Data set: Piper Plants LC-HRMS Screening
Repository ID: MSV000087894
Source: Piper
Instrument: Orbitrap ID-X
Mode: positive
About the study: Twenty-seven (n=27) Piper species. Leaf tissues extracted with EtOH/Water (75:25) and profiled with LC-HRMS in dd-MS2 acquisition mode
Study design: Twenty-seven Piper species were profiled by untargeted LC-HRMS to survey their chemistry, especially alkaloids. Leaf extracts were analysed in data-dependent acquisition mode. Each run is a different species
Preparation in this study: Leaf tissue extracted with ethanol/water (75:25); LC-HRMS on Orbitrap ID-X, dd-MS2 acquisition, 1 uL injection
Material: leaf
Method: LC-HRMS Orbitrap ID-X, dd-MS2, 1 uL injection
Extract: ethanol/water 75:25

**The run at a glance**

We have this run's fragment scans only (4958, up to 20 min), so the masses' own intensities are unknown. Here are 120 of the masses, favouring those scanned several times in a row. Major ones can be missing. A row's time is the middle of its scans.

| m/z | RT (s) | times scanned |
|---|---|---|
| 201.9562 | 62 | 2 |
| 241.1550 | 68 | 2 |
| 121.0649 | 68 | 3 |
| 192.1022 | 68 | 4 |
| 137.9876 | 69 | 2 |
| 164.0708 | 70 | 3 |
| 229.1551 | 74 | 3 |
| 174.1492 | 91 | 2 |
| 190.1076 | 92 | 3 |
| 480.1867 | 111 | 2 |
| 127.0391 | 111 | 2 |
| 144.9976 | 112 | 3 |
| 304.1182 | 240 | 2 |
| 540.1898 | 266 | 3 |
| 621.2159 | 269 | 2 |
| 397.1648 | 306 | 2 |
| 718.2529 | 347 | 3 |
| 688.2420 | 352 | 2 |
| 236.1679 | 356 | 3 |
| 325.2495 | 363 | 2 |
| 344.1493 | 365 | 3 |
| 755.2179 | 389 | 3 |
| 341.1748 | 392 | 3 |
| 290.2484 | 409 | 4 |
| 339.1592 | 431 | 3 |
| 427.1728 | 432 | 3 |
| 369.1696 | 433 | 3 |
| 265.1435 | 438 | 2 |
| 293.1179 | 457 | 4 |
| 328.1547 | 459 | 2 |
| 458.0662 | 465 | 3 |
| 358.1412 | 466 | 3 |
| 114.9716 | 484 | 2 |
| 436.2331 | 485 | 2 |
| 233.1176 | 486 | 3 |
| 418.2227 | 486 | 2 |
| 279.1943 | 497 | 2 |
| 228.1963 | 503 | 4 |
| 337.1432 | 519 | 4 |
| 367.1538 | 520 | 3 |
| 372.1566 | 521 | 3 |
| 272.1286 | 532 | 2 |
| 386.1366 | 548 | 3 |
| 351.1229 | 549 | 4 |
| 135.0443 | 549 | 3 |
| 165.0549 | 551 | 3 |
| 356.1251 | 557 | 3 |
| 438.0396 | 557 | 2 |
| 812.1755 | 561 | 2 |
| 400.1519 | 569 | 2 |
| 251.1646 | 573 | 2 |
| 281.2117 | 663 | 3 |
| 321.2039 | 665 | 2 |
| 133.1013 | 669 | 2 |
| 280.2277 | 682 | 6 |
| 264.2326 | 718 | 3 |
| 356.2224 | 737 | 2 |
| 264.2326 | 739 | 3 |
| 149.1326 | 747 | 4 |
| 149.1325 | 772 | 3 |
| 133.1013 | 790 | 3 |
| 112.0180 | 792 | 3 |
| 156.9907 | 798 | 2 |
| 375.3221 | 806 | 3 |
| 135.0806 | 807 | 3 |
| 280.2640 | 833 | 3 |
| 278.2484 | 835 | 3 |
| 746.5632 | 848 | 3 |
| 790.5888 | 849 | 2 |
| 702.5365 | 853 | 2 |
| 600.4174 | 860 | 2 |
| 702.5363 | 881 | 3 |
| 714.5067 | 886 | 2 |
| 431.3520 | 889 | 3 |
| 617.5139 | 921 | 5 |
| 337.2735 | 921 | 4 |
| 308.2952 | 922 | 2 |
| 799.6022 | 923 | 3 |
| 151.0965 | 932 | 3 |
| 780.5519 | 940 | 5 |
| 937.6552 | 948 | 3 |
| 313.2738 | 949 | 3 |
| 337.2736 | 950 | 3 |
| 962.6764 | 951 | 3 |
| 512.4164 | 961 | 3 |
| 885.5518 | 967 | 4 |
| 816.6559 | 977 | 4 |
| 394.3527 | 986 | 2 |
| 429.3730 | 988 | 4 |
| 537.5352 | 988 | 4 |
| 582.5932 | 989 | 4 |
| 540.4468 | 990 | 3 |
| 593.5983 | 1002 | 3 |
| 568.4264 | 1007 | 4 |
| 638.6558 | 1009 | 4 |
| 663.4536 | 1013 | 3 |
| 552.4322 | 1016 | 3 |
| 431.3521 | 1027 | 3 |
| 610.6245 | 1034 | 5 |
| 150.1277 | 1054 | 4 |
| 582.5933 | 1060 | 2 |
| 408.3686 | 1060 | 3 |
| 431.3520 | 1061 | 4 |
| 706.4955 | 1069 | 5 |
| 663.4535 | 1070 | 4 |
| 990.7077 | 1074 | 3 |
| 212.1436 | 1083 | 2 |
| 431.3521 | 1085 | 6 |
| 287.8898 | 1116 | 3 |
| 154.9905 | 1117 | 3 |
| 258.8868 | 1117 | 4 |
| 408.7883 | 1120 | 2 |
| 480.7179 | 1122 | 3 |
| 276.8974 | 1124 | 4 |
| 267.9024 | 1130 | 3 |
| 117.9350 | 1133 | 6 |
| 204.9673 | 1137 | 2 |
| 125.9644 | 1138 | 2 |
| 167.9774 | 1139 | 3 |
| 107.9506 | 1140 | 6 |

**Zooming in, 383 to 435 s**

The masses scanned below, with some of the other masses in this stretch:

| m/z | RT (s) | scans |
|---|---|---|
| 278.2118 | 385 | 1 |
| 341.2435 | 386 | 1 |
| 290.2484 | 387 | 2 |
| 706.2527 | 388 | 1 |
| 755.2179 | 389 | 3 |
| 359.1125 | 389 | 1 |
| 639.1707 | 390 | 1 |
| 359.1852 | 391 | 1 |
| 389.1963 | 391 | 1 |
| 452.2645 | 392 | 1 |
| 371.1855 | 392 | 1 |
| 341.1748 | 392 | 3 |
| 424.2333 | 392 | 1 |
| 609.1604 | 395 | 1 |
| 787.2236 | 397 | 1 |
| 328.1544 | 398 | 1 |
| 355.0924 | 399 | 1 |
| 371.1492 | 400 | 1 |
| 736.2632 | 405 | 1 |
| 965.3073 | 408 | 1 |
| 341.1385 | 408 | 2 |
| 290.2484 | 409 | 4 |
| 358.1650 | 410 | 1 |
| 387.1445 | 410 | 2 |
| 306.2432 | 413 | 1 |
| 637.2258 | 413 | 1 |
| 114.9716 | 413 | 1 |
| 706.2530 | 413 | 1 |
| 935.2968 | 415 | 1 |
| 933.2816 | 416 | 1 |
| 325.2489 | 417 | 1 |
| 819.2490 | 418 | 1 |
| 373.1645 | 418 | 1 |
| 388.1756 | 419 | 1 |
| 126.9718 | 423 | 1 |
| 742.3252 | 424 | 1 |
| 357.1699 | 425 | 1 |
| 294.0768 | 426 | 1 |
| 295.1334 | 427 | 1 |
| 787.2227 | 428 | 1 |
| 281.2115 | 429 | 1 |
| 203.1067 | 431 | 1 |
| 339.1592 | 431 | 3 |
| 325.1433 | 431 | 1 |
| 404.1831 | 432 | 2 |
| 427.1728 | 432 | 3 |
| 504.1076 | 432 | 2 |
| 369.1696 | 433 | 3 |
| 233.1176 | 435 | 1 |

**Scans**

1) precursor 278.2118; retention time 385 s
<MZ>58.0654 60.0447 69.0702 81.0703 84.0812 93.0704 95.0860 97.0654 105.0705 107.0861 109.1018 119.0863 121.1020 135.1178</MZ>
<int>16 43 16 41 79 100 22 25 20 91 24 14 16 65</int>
Ion formula C17H28NO2+; adduct and structure open.
Peaks:
  58.0654 C3H8N+
  60.0447 C2H6NO+
  69.0702 C5H9+
  81.0703 C6H9+
  84.0812 C5H10N+
  93.0704 C7H9+
  95.0860 C7H11+
  97.0654 C6H9O+
  105.0705 C8H9+
  107.0861 C8H11+
  109.1018 C8H13+
  119.0863 C9H11+
  121.1020 C9H13+

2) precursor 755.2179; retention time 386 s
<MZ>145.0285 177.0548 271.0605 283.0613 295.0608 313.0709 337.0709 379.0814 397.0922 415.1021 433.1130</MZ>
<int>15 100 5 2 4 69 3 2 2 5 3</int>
C37H39O17+; most likely C37H38O17 as [M+H]+. No structure assigned. Class: Flavonoids.
Candidates for C37H38O17 [M+H]+, with the chance of each:
  9% COc1cc(C=CC(=O)OCC2OC(c3c(O)cc4oc(-c5ccc(O)cc5)cc(=O)c4c3O)C(OC3OC(C)C(O)C(O)C3O)C(O)C2O)ccc1O (in silico)
  6% COc1cc(C=CC(=O)OCC2OC(c3c(O)cc(O)c4c(=O)cc(-c5ccc(O)cc5)oc34)C(OC3OC(C)C(O)C(O)C3O)C(O)C2O)ccc1O (in silico)
  85% not listed
Peaks:
  145.0285 C9H5O2+
  177.0548 C10H9O3+
  271.0605 C15H11O5+
  313.0709 C17H13O6+
  415.1021 C21H19O9+

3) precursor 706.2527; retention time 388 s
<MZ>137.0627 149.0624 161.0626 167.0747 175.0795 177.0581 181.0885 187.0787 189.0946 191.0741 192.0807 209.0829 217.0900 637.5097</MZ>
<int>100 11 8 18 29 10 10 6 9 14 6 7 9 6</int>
Ion C37H34F2N9O2S+; neutral C37H33F2N9O2S, RDBE 25; structure open.
Peaks:
  177.0581 C5H7F2N4O+
  191.0741 C6H9F2N4O+
  217.0900 C8H11F2N4O+

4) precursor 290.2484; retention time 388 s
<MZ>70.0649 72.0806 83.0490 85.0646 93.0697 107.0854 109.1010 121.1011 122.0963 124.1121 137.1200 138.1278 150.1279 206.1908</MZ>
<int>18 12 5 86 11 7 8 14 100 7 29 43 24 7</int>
Tentative composition C19H32NO+.
Peaks:
  70.0649 C4H8N+
  72.0806 C4H10N+
  83.0490 C5H7O+
  85.0646 C5H9O+
  93.0697 C7H9+
  107.0854 C8H11+
  109.1010 C8H13+
  121.1011 C9H13+
  122.0963 C8H12N+
  124.1121 C8H14N+
  138.1278 C9H16N+
  150.1279 C10H16N+
  206.1908 C14H24N+ (loss of C5H8O)

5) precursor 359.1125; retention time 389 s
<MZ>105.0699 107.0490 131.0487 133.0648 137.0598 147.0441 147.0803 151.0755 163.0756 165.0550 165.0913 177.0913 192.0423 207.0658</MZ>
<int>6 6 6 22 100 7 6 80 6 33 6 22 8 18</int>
Tentative composition C19H19O7+.
Peaks:
  105.0699 C8H9+
  107.0490 C7H7O+
  131.0487 C9H7O+
  133.0648 C9H9O+
  137.0598 C8H9O2+
  147.0441 C9H7O2+
  147.0803 C10H11O+
  151.0755 C9H11O2+
  163.0756 C10H11O2+
  165.0550 C9H9O3+
  165.0913 C10H13O2+
  177.0913 C11H13O2+
  207.0658 C11H11O4+

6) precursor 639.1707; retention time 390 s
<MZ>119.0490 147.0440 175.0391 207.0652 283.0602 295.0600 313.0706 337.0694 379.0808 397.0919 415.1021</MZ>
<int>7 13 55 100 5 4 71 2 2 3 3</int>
C32H31O14+; most likely C32H30O14 as [M+H]+. No structure assigned. Class: Flavonoids.
Candidates for C32H30O14 [M+H]+, with the chance of each:
  44% COc1cc(C=CC(=O)OC2C(c3c(O)cc4oc(-c5ccc(O)cc5)cc(=O)c4c3O)OC(CO)C(O)C2O)cc(OC)c1O
  4% COc1cc(C=CC(=O)Oc2cc3oc(-c4ccc(O)cc4)cc(=O)c3c(O)c2C2OC(CO)C(O)C(O)C2O)cc(OC)c1O
  52% not listed
Peaks:
  119.0490 C8H7O+
  147.0440 C9H7O2+
  175.0391 C10H7O3+
  207.0652 C11H11O4+
  283.0602 C16H11O5+
  295.0600 C17H11O5+
  313.0706 C17H13O6+

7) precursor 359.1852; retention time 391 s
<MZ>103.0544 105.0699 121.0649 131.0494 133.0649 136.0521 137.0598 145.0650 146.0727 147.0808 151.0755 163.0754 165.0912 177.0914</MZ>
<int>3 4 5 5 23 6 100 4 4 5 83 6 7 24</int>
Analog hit: Secoisolariciresinol | COc1cc(CC(CO)C(CO)Cc2ccc(O)c(OC)c2)ccc1O | [M+H-H2O]+ | delta +14.0157 | +CH2. Ion formula C21H27O5+. Most simply one more CH2 (methylated form or homolog), position undetermined. The formula is firmer than the structure.
Peaks:
  103.0544 C8H7+
  105.0699 C8H9+
  121.0649 C8H9O+
  131.0494 C9H7O+
  133.0649 C9H9O+
  137.0598 C8H9O2+
  145.0650 C10H9O+
  147.0808 C10H11O+
  151.0755 C9H11O2+
  163.0754 C10H11O2+
  165.0912 C10H13O2+
  177.0914 C11H13O2+

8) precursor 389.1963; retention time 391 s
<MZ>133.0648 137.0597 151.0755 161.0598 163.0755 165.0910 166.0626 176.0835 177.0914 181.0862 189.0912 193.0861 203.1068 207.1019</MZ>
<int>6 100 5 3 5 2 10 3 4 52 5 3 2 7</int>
C22H29O6+; most likely C22H28O6 as [M+H]+. No structure assigned.
Candidates for C22H28O6 [M+H]+, with the chance of each:
  33% COc1cc(CC2COCC2Cc2cc(OC)c(OC)c(OC)c2)ccc1O
  67% not listed
Peaks:
  133.0648 C9H9O+
  137.0597 C8H9O2+
  151.0755 C9H11O2+
  163.0755 C10H11O2+
  166.0626 C9H10O3+•
  181.0862 C10H13O3+
  189.0912 C12H13O2+
  207.1019 C12H15O3+

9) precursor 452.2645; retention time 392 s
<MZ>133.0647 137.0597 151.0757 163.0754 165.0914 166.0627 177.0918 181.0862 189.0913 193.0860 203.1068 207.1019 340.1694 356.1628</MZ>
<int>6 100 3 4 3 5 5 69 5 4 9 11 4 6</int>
Tentative formulas, best first: C24H38NO7+ 0.81. Under C24H38NO7+: fragment formulas: 207.1019 C12H15O3+, 203.1068 C13H15O2+, 189.0913 C12H13O2+, 181.0862 C10H13O3+, 177.0918 C11H13O2+, 163.0754 C10H11O2+, 137.0597 C8H9O2+, 133.0647 C9H9O+.

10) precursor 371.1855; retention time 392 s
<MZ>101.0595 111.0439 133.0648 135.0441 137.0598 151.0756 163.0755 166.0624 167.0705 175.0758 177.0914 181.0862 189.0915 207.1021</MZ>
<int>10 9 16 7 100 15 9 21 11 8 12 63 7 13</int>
Comes out with scan 8, and the two masses fit one molecule, C22H28O6, as [M+H]+ there and [M+H-H2O]+ here. The ion is then C22H27O5+.
Peaks:
  101.0595 C5H9O2+
  111.0439 C6H7O2+
  133.0648 C9H9O+
  135.0441 C8H7O2+
  137.0598 C8H9O2+
  151.0756 C9H11O2+
  163.0755 C10H11O2+
  166.0624 C9H10O3+•
  167.0705 C9H11O3+
  175.0758 C11H11O2+
  177.0914 C11H13O2+
  181.0862 C10H13O3+
  189.0915 C12H13O2+
  207.1021 C12H15O3+

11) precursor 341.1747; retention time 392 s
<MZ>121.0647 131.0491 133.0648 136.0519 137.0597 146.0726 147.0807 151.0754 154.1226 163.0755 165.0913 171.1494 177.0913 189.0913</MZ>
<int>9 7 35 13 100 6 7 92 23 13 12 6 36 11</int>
Ion formula C21H25O4+; adduct and structure open.
Peaks:
  121.0647 C8H9O+
  131.0491 C9H7O+
  133.0648 C9H9O+
  136.0519 C8H8O2+•
  137.0597 C8H9O2+
  147.0807 C10H11O+
  151.0754 C9H11O2+
  163.0755 C10H11O2+
  165.0913 C10H13O2+
  177.0913 C11H13O2+
  189.0913 C12H13O2+

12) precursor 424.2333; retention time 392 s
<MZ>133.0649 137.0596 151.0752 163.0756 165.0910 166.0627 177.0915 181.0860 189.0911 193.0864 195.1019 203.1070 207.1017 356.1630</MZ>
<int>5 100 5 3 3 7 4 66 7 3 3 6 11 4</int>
C22H34NO7+; most likely C22H30O7 as [M+NH4]+. No structure assigned. Class: Dibenzylbutane lignans.
Candidates for C22H30O7 [M+NH4]+, with the chance of each:
  20% COc1cc(CC(CO)C(CO)Cc2cc(OC)c(OC)c(OC)c2)ccc1O (in silico)
  80% not listed
Peaks:
  133.0649 C9H9O+
  137.0596 C8H9O2+
  151.0752 C9H11O2+
  181.0860 C10H13O3+
  189.0911 C12H13O2+
  203.1070 C13H15O2+
  207.1017 C12H15O3+

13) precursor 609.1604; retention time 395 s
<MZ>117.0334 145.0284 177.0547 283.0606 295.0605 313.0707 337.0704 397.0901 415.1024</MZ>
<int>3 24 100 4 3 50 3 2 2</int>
C31H29O13+; most likely C31H28O13 as [M+H]+. No structure assigned. Class: Flavonoids.
Candidates for C31H28O13 [M+H]+, with the chance of each:
  26% COc1cc(C=CC(=O)OC2C(c3c(O)cc(O)c4c(=O)cc(-c5ccc(O)cc5)oc34)OC(CO)C(O)C2O)ccc1O
  7% Vitexin 2''-O-(E)-ferulate, COc1cc(C=CC(=O)OC2C(c3c(O)cc4oc(-c5ccc(O)cc5)cc(=O)c4c3O)OC(CO)C(O)C2O)ccc1O
  67% not listed
Peaks:
  145.0284 C9H5O2+
  177.0547 C10H9O3+
  283.0606 C16H11O5+
  313.0707 C17H13O6+

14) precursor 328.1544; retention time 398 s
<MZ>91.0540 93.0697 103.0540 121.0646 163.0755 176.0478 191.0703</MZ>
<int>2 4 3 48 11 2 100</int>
Ion formula C19H22NO4+; adduct and structure open. Class: Cinnamic acids and derivatives.
Peaks:
  93.0697 C7H9+
  121.0646 C8H9O+
  163.0755 C10H11O2+
  191.0703 C11H11O3+

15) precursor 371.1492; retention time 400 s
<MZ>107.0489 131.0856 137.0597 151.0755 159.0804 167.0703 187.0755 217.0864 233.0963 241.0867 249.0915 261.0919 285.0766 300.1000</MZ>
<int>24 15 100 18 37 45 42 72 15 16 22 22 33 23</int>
Likely Medioresil, COc1cc(C2OCC3C(c4cc(OC)c(O)c(OC)c4)OCC23)ccc1O or a close isomer (C21H24O7, [M+H-H2O]+).
Candidates for C21H24O7 [M+H-H2O]+, with the chance of each:
  20% Medioresil, COc1cc(C2OCC3C(c4cc(OC)c(O)c(OC)c4)OCC23)ccc1O
  80% not listed
Peaks:
  107.0489 C7H7O+
  131.0856 C10H11+
  137.0597 C8H9O2+
  151.0755 C9H11O2+
  159.0804 C11H11O+
  167.0703 C9H11O3+
  187.0755 C12H11O2+
  217.0864 C13H13O3+
  233.0963 C17H13O+
  241.0867 C15H13O3+
  249.0915 C17H13O2+
  300.1000 C17H16O5+•

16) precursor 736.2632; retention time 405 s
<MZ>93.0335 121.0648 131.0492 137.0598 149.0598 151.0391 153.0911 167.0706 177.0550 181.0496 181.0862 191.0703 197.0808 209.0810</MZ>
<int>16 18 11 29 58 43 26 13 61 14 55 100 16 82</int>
Fragments with one fitting formula: 167.0706 C9H11O3+, 153.0911 C9H13O2+, 137.0598 C8H9O2+, 121.0648 C8H9O+, 93.0335 C6H5O+. Tentative formulas, best first: C29H47NNaO19+ 0.12.

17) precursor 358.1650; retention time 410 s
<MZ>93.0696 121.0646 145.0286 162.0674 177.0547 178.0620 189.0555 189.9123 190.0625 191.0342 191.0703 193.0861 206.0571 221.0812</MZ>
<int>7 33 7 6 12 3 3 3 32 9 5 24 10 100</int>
Ion formula C20H24NO5+; adduct and structure open.
Peaks:
  93.0696 C7H9+
  121.0646 C8H9O+
  145.0286 C9H5O2+
  177.0547 C10H9O3+
  190.0625 C11H10O3+•
  191.0342 C10H7O4+
  191.0703 C11H11O3+
  193.0861 C11H13O3+
  206.0571 C11H10O4+•
  221.0812 C12H13O4+

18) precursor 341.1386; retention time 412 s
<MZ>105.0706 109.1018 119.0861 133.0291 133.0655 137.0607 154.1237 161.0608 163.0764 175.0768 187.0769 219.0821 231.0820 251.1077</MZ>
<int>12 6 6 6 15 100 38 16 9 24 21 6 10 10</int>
Ion formula C20H21O5+; adduct and structure open. A better scan would help confirm this.

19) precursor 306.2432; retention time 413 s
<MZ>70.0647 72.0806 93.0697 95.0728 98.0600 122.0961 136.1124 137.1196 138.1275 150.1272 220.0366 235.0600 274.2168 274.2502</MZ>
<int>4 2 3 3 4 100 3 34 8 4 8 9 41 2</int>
Ion formula C19H32NO2+; adduct and structure open.
Peaks:
  122.0961 C8H12N+
  138.1275 C9H16N+
  274.2168 C18H28NO+ (loss of CH4O)

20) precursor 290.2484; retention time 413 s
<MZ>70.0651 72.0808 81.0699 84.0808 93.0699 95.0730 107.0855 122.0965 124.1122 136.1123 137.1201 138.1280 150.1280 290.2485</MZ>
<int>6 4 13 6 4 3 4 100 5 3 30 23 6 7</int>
Tentative composition C19H32NO+.
Peaks:
  70.0651 C4H8N+
  72.0808 C4H10N+
  81.0699 C6H9+
  84.0808 C5H10N+
  93.0699 C7H9+
  107.0855 C8H11+
  122.0965 C8H12N+
  124.1122 C8H14N+
  138.1280 C9H16N+
  150.1280 C10H16N+
  290.2485 precursor

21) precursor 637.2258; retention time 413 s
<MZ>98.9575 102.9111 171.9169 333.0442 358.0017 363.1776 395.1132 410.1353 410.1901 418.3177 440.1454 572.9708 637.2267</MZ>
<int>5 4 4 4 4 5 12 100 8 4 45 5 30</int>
Tentatively buddlenol C, COc1cc(C(O)C(CO)Oc2c(OC)cc(C3OCC4C(c5cc(OC)c(O)c(OC)c5)OCC34)cc2OC)ccc1O or a related isomer (C32H38O12, [M+Na]+).
Candidates for C32H38O12 [M+Na]+, with the chance of each:
  22% buddlenol C, COc1cc(C(O)C(CO)Oc2c(OC)cc(C3OCC4C(c5cc(OC)c(O)c(OC)c5)OCC34)cc2OC)ccc1O
  78% not listed
Peaks:
  333.0442 C12H13O11+
  363.1776 C18H28NaO6+
  395.1132 C22H19O7+
  410.1353 C23H22O7+•
  637.2267 precursor

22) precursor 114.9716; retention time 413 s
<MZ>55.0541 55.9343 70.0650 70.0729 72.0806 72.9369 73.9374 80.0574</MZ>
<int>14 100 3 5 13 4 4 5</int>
Reads as iron adduct ion (FeC2H5NO+).

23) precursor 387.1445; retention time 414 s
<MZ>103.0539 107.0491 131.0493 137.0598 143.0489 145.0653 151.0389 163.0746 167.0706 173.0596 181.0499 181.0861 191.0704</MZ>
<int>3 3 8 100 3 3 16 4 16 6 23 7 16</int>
Ion formula C21H23O7+; adduct and structure open.
Peaks:
  131.0493 C9H7O+
  137.0598 C8H9O2+
  151.0389 C8H7O3+
  167.0706 C9H11O3+
  173.0596 C11H9O2+
  181.0499 C9H9O4+
  181.0861 C10H13O3+
  191.0704 C11H11O3+

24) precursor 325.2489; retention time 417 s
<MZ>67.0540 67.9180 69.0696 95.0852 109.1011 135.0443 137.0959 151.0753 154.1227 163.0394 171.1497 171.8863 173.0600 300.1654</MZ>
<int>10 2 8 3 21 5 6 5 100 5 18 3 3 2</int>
C18H33N2O3+; most likely C18H32N2O3 as [M+H]+. No structure assigned.
Peaks:
  67.0540 C5H7+
  69.0696 C5H9+
  109.1011 C8H13+
  135.0443 C8H7O2+
  137.0959 C9H13O+
  151.0753 C9H11O2+
  154.1227 C9H16NO+
  163.0394 C9H7O3+
  171.1497 C9H19N2O+

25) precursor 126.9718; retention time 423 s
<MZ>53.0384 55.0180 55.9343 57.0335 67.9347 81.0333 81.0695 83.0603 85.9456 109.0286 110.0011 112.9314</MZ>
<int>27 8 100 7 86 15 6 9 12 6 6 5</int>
Reads as iron adduct ion (FeC3H5NO+).

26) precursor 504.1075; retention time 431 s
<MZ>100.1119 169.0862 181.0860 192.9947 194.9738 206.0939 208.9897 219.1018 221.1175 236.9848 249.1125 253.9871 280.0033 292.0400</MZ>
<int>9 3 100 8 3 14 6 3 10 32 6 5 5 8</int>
Fragments with one fitting formula: 100.1119 C6H14N+. Tentative formulas, best first: C22H22N3O9S+ 0.30.

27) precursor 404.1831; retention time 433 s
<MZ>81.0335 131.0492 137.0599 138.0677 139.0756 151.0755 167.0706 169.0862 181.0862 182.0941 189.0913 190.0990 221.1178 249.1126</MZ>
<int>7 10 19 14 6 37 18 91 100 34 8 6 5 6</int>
Tentative composition C23H27NNaO4+. This ion alone may not settle the call.
Peaks:
  81.0335 C5H5O+
  131.0492 C9H7O+
  137.0599 C8H9O2+
  138.0677 C8H10O2+•
  139.0756 C8H11O2+
  151.0755 C9H11O2+
  167.0706 C9H11O3+
  169.0862 C9H13O3+
  181.0862 C10H13O3+
  182.0941 C11H13NNa+
  189.0913 C12H13O2+
  221.1178 C13H17O3+
  249.1126 C14H17O4+

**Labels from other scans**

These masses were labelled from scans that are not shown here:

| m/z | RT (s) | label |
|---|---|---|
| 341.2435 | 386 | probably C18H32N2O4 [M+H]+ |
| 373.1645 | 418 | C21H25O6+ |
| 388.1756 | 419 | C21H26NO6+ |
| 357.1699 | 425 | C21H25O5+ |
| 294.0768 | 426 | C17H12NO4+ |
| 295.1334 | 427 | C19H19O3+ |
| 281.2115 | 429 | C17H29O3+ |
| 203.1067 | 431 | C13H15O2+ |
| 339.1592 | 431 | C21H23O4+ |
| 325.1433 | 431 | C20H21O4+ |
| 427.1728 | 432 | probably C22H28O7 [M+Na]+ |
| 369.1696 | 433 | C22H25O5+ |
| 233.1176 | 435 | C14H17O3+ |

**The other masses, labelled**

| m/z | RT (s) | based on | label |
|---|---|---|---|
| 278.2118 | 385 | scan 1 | C17H28NO2+ |
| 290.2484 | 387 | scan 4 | tentatively C19H32NO+ |
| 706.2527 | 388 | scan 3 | C37H34F2N9O2S+ |
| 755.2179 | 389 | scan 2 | probably C37H38O17 [M+H]+ |
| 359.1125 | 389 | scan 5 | tentatively C19H19O7+ |
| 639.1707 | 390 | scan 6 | probably C32H30O14 [M+H]+ |
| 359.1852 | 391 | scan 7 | C21H27O5+ |
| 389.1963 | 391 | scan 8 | probably C22H28O6 [M+H]+ |
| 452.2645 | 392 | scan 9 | not assigned |
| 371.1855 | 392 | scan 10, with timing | probably [M+H-H2O]+ of the molecule that gives 389.1963 (C22H28O6) |
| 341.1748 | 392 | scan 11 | C21H25O4+ |
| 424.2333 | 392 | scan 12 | probably C22H30O7 [M+NH4]+ |
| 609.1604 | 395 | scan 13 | probably C31H28O13 [M+H]+ |
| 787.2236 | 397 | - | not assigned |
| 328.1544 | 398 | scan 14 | C19H22NO4+ |
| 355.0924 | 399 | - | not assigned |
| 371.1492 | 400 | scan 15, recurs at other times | likely Medioresil or an isomer, C21H24O7 [M+H-H2O]+ (perhaps background, or a peak's tail) |
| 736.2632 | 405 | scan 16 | not assigned |
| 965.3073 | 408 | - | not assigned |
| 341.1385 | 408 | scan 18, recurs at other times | probably C20H21O5+ (perhaps background, or a peak's tail) |
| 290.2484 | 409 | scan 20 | tentatively C19H32NO+ |
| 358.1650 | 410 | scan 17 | C20H24NO5+ |
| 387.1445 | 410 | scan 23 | C21H23O7+ |
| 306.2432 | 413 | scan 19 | C19H32NO2+ |
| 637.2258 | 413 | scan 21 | tentatively buddlenol C or an isomer, C32H38O12 [M+Na]+ |
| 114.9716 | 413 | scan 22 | probably an iron adduct ion |
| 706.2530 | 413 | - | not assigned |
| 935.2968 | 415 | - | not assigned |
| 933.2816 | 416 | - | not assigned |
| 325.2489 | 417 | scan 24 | probably C18H32N2O3 [M+H]+ |
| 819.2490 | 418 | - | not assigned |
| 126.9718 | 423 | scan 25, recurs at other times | probably an iron adduct ion (perhaps background, or a peak's tail) |
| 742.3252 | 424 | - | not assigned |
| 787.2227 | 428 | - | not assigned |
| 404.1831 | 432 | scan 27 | tentatively C23H27NNaO4+ |
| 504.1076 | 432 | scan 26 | not assigned |

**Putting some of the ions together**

- At 391 s, 2 masses probably come from one molecule, C22H28O6: 389.1963 [M+H]+ and 371.1855 [M+H-H2O]+.